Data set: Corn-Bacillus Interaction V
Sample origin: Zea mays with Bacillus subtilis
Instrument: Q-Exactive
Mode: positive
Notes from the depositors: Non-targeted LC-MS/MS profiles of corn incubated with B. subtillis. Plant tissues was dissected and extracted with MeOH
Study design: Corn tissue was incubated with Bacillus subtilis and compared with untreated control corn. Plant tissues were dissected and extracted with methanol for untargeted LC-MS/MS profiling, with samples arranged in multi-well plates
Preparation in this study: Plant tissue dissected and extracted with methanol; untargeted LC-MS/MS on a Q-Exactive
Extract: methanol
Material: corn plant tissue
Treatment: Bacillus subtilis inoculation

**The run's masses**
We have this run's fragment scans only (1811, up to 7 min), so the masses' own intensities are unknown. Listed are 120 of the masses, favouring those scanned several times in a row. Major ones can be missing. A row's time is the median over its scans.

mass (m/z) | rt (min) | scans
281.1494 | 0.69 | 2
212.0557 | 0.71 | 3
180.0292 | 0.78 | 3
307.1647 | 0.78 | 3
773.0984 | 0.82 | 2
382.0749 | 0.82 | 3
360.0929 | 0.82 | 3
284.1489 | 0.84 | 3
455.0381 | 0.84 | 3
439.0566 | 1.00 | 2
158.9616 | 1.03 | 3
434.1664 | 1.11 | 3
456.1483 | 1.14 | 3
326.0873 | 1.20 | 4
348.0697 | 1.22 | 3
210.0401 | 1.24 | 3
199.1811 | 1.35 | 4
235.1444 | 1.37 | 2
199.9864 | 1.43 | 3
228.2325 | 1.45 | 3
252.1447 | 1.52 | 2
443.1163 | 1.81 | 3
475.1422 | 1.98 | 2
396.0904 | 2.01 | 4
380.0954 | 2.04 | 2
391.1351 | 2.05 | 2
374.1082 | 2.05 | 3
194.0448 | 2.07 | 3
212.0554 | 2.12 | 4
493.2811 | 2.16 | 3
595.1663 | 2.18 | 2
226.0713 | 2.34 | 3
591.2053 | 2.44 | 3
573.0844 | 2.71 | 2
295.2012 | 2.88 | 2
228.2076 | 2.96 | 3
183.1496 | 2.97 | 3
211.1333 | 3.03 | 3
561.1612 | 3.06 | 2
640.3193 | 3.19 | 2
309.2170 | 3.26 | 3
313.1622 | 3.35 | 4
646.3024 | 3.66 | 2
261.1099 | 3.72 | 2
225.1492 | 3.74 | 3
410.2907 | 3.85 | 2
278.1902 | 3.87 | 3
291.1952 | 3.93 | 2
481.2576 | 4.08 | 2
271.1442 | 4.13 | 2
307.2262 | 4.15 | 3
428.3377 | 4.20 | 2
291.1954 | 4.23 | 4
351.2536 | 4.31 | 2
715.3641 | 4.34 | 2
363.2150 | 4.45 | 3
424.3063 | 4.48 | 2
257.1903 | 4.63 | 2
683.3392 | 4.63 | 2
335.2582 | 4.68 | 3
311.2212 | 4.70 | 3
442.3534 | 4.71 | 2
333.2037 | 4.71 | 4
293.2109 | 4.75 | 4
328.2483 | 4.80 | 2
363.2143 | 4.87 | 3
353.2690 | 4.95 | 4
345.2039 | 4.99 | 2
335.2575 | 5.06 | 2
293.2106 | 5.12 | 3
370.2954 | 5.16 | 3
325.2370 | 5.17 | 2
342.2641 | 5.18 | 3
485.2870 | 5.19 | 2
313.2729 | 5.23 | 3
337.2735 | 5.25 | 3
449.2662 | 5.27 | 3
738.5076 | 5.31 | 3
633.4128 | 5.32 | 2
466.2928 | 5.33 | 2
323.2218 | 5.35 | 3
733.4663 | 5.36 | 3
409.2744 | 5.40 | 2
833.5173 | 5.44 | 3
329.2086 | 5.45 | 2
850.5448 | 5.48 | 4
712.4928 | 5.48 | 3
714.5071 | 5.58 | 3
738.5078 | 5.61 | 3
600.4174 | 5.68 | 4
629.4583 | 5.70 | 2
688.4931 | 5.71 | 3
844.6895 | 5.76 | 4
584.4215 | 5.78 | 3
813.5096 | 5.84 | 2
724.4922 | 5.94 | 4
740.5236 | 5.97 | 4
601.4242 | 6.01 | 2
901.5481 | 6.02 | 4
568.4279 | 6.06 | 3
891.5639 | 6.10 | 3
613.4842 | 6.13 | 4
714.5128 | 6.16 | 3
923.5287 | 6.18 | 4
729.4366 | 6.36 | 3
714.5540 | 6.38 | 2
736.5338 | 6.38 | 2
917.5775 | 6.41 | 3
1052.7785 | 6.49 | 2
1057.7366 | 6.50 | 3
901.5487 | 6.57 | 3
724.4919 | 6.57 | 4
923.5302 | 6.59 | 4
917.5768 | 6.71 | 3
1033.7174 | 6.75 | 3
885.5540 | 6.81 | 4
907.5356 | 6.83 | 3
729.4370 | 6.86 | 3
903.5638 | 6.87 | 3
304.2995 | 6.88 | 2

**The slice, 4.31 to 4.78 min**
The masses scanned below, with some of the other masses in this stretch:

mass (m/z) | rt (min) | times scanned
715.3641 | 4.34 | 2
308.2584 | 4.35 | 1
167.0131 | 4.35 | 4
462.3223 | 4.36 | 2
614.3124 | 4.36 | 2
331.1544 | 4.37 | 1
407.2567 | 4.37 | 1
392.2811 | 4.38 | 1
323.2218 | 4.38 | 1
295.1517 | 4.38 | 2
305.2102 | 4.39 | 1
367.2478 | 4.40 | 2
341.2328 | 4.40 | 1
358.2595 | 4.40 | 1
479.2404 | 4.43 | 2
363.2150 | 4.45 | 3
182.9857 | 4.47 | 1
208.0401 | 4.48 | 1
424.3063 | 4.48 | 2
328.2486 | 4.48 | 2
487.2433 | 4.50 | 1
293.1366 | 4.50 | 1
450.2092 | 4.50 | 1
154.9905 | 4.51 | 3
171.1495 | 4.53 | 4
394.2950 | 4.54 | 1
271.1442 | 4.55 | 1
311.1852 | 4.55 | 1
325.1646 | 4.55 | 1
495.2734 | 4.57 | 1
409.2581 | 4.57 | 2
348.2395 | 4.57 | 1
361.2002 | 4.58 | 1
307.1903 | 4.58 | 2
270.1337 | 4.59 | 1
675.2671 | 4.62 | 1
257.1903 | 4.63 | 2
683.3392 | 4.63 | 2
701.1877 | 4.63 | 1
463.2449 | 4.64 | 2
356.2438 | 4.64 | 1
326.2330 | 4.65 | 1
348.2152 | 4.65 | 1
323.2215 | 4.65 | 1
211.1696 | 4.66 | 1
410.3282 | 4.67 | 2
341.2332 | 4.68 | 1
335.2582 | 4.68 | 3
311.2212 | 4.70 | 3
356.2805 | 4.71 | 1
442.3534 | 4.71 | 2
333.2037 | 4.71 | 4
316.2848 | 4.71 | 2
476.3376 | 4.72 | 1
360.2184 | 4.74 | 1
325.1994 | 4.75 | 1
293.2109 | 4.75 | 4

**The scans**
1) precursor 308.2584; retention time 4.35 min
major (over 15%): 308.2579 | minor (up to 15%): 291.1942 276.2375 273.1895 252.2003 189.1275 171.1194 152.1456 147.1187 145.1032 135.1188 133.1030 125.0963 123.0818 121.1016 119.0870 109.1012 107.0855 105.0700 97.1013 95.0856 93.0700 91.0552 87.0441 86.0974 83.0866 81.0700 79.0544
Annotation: The ion is C19H34NO2+. Confidence 0.98.
Peak assignments: 79.0544: C6H7+ | 81.0700: C6H9+ | 83.0866: C6H11+ | 86.0974: C5H12N+ | 87.0441: C4H7O2+ | 91.0552: C7H7+ | 93.0700: C7H9+ | 95.0856: C7H11+ | 97.1013: C7H13+ | 105.0700: C8H9+ | 107.0855: C8H11+ | 109.1012: C8H13+ | 121.1016: C9H13+ | 125.0963: C8H13O+ | 308.2579: precursor

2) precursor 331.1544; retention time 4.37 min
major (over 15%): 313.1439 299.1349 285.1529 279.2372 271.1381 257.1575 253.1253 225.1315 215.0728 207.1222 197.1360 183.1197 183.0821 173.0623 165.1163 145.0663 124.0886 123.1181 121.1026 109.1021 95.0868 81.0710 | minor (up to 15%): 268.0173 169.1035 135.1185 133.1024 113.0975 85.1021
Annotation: Losses from the precursor: H2O to 313.1439. Low-mass fragments fit 85.1021 C6H13+.

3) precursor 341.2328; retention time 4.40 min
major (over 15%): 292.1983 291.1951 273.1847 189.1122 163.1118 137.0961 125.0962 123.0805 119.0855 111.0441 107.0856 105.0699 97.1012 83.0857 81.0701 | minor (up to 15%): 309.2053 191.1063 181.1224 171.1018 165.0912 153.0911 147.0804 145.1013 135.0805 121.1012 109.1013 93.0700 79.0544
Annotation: The ion is C19H33O5+. Confidence 0.99.
Peak assignments: 79.0544: C6H7+ | 81.0701: C6H9+ | 83.0857: C6H11+ | 93.0700: C7H9+ | 97.1012: C7H13+ | 105.0699: C8H9+ | 107.0856: C8H11+ | 109.1013: C8H13+ | 111.0441: C6H7O2+ | 119.0855: C9H11+ | 121.1012: C9H13+ | 123.0805: C8H11O+ | 125.0962: C8H13O+ | 135.0805: C9H11O+ | 137.0961: C9H13O+ | 145.1013: C11H13+ | 147.0804: C10H11O+ | 153.0911: C9H13O2+ | 163.1118: C11H15O+ | 165.0912: C10H13O2+ | 171.1018: C9H15O3+ | 181.1224: C11H17O2+ | 189.1122: C9H17O4+ | 273.1847: C18H25O2+ | 291.1951: C18H27O3+ | 309.2053: C18H29O4+ (loss of CH4O)

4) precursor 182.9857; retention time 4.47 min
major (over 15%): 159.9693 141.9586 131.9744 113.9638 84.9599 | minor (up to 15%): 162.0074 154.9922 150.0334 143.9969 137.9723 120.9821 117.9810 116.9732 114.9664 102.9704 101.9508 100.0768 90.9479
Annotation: Likely inorganic or metal-containing ion. Confidence 0.80.

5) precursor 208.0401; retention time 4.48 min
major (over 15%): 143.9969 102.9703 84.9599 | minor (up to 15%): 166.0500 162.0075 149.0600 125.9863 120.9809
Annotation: Reads as calcium adduct ion (CaC7H10N3O2+). Confidence 0.80.

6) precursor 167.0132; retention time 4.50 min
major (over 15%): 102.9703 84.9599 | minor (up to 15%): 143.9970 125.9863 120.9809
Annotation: Likely inorganic or metal-containing ion. Confidence 0.80.

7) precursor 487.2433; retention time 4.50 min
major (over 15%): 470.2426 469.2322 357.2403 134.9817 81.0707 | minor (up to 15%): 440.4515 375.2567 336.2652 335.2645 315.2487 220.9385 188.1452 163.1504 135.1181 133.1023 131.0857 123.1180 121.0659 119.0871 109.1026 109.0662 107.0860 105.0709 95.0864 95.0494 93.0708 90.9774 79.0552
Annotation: Best ion formula, uncertain: C22H41NaO8P+. Confidence 0.59.
Peak assignments: 79.0552: C6H7+ | 81.0707: C6H9+ | 93.0708: C7H9+ | 95.0864: C7H11+ | 105.0709: C8H9+ | 107.0860: C8H11+ | 134.9817: CH5NaO4P+ | 469.2322: C22H39NaO7P+ (loss of H2O)

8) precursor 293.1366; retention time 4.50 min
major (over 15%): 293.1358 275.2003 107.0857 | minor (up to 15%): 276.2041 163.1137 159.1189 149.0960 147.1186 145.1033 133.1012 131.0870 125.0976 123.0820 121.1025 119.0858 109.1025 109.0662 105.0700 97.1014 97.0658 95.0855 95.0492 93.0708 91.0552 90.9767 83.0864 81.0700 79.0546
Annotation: The ion is C14H22NaO5+. Another ion of the same compound would help confirm this. Confidence 0.94.
Peak assignments: 79.0546: C6H7+ | 81.0700: C6H9+ | 83.0864: C6H11+ | 91.0552: C7H7+ | 93.0708: C7H9+ | 95.0492: C6H7O+ | 95.0855: C7H11+ | 97.0658: C6H9O+ | 97.1014: C7H13+ | 105.0700: C8H9+ | 107.0857: C8H11+ | 119.0858: C9H11+ | 133.1012: C10H13+ | 149.0960: C10H13O+ | 293.1358: precursor

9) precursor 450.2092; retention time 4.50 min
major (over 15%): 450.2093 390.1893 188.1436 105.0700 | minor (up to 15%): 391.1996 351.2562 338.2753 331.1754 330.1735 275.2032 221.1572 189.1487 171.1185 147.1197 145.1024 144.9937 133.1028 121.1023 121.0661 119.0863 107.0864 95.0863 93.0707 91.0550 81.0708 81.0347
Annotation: Losses from the precursor: C2H4O2 to 390.1893. Low-mass fragments fit 119.0863 C9H11+, 105.0700 C8H9+, 95.0863 C7H11+, 93.0707 C7H9+, 91.0550 C7H7+, 81.0708 C6H9+.

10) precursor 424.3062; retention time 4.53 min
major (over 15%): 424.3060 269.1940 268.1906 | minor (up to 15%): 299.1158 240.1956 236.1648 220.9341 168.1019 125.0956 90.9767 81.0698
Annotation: Best ion formula, uncertain: C24H42NO5+. Another ion of the same compound would help confirm this. Confidence 0.56.
Peak assignments: 168.1019: C9H14NO2+ | 268.1906: C15H26NO3+ | 424.3060: precursor

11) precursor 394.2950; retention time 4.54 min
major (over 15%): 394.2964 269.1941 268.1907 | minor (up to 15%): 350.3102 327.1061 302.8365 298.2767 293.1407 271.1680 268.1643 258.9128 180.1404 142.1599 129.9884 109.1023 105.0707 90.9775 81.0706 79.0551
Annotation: Best ion formula, uncertain: C23H40NO4+. This scan alone may not settle the call. Confidence 0.81.
Peak assignments: 268.1907: C15H26NO3+ | 394.2964: precursor

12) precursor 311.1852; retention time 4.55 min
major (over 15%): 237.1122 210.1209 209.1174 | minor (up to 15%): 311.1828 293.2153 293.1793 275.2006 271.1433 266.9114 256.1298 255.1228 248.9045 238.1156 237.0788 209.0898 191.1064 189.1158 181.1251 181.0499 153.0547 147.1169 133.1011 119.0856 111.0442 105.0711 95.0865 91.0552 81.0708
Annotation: Ion C17H27O5+, likely [M+H]+ of C17H26O5; structure open. Confidence 0.87.
Peak assignments: 111.0442: C6H7O2+ | 119.0856: C9H11+ | 133.1011: C10H13+ | 153.0547: C8H9O3+ | 181.0499: C9H9O4+ | 191.1064: C12H15O2+ | 209.1174: C12H17O3+ | 237.1122: C13H17O4+ (loss of C4H10O) | 255.1228: C13H19O5+ (loss of C4H8) | 311.1828: precursor

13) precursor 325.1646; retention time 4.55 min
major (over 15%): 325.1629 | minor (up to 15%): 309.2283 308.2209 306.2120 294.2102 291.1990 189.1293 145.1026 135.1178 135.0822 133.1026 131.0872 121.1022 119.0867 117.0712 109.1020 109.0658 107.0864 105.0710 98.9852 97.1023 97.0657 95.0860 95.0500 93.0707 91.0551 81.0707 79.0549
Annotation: Best ion formula, uncertain: C17H25O6+. This scan alone may not settle the call.

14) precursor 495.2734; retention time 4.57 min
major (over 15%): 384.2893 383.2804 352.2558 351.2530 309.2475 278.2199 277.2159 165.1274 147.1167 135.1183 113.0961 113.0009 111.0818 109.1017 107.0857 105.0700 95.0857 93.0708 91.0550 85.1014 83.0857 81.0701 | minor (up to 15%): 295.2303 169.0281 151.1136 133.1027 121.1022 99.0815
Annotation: Low-mass fragments fit 147.1167 C11H15+, 113.0961 C7H13O+, 109.1017 C8H13+, 107.0857 C8H11+, 105.0700 C8H9+, 95.0857 C7H11+, 91.0550 C7H7+, 85.1014 C6H13+, 83.0857 C6H11+, 81.0701 C6H9+.

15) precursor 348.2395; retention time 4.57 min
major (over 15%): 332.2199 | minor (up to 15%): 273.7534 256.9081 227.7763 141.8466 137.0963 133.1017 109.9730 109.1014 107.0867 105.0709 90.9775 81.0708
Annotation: Low-mass fragments fit 137.0963 C9H13O+, 133.1017 C10H13+, 109.1014 C8H13+. Tentative formulas, best first: C17H34NO6+ 0.08.

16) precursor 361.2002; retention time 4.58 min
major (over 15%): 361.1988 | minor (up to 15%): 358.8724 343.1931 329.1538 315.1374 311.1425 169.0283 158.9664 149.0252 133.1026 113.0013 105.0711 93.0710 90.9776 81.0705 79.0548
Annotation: Low-mass fragments fit 81.0705 C6H9+, 79.0548 C6H7+.

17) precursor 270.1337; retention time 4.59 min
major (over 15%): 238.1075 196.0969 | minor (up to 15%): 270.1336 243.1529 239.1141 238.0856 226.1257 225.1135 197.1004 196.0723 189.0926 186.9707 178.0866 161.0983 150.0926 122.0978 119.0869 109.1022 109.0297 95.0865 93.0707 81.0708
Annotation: Best ion formula, uncertain: C13H20NO5+. Confidence 0.60.
Peak assignments: 178.0866: C10H12NO2+ (loss of C3H8O3) | 196.0969: C10H14NO3+ (loss of C3H6O2) | 238.1075: C12H16NO4+ (loss of CH4O) | 270.1336: precursor

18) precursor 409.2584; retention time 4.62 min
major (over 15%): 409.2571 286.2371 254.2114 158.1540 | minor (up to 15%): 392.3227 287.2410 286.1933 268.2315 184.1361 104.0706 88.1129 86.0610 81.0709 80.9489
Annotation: Best ion formula, uncertain: C23H37O6+. This scan alone may not settle the call.

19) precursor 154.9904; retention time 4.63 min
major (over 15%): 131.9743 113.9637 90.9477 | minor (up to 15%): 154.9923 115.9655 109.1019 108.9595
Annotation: Likely inorganic or metal-containing ion. Confidence 0.80.

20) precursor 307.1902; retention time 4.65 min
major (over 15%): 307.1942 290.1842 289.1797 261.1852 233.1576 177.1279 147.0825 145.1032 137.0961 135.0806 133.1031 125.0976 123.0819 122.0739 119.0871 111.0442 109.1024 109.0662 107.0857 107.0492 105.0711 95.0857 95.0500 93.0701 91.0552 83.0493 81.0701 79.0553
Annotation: The ion is C18H27O4+. Confidence 0.99.
Peak assignments: 79.0553: C6H7+ | 81.0701: C6H9+ | 83.0493: C5H7O+ | 91.0552: C7H7+ | 93.0701: C7H9+ | 95.0500: C6H7O+ | 95.0857: C7H11+ | 107.0492: C7H7O+ | 107.0857: C8H11+ | 111.0442: C6H7O2+ | 135.0806: C9H11O+ | 137.0961: C9H13O+ | 177.1279: C12H17O+ | 261.1852: C17H25O2+ (loss of CH2O2) | 289.1797: C18H25O3+ (loss of H2O) | 307.1942: precursor

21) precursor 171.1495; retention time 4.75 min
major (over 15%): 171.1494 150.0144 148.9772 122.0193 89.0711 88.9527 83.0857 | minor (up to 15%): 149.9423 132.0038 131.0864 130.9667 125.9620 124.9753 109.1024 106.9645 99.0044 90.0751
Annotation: Best ion formula, uncertain: C9H19N2O+. This scan alone may not settle the call.

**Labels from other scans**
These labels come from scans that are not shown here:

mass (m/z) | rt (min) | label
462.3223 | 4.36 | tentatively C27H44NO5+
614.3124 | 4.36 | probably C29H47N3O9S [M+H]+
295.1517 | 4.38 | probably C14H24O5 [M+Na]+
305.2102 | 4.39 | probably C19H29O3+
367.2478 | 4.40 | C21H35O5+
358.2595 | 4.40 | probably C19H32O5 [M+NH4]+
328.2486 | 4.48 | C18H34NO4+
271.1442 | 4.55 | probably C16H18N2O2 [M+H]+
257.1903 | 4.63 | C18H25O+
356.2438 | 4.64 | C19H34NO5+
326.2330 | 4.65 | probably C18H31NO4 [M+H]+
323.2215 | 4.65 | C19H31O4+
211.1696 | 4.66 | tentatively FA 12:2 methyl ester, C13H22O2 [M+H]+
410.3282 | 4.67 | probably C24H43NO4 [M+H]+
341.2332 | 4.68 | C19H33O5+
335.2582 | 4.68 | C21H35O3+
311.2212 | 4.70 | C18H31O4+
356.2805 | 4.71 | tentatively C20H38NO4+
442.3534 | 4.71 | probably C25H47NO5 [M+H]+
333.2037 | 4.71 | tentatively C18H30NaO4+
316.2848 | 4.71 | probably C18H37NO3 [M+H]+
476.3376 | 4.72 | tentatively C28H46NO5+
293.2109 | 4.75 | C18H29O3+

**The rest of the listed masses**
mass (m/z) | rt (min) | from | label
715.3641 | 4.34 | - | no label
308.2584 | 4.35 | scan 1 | C19H34NO2+
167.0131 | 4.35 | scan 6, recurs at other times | probably an inorganic or metal-containing ion (perhaps background, or a peak's tail)
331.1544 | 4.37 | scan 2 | no label
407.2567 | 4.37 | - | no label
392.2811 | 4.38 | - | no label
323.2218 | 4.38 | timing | probably [M+H-H2O]+ of the molecule that gives 358.2595 (C19H32O5)
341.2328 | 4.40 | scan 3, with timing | probably [M+H]+ of the molecule that gives 358.2595 (C19H32O5)
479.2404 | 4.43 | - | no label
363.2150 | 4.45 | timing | probably [M+Na]+ of the molecule that gives 358.2595 (C19H32O5)
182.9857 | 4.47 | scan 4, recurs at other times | probably an inorganic or metal-containing ion (perhaps background, or a peak's tail)
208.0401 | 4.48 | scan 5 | probably a calcium adduct ion
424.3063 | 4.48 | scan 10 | tentatively C24H42NO5+
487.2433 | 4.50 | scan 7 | tentatively C22H41NaO8P+
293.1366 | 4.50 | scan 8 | probably C14H22NaO5+
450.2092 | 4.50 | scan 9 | no label
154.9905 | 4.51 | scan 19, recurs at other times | probably an inorganic or metal-containing ion (perhaps background, or a peak's tail)
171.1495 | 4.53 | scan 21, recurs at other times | tentatively C9H19N2O+ (perhaps background, or a peak's tail)
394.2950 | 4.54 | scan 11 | tentatively C23H40NO4+
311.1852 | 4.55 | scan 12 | probably C17H26O5 [M+H]+
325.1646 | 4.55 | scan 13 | tentatively C17H25O6+
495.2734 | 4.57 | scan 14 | no label
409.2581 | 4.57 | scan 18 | tentatively C23H37O6+
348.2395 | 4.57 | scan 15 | no label
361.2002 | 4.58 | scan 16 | no label
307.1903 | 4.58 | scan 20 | C18H27O4+
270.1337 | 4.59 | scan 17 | tentatively C13H20NO5+
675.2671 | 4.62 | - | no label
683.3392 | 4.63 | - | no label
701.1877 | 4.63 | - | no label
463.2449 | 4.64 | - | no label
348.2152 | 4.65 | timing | probably [M+Na]+ of the molecule that gives 326.2330 (C18H31NO4)
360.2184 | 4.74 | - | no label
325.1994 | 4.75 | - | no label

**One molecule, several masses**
- At 4.40 min, 4 masses probably come from one molecule, C19H32O5: 358.2595 [M+NH4]+, 341.2328 [M+H]+, 363.2150 [M+Na]+ and 323.2218 [M+H-H2O]+.
- At 4.65 min, 2 masses probably come from one molecule, C18H31NO4: 326.2330 [M+H]+ and 348.2152 [M+Na]+.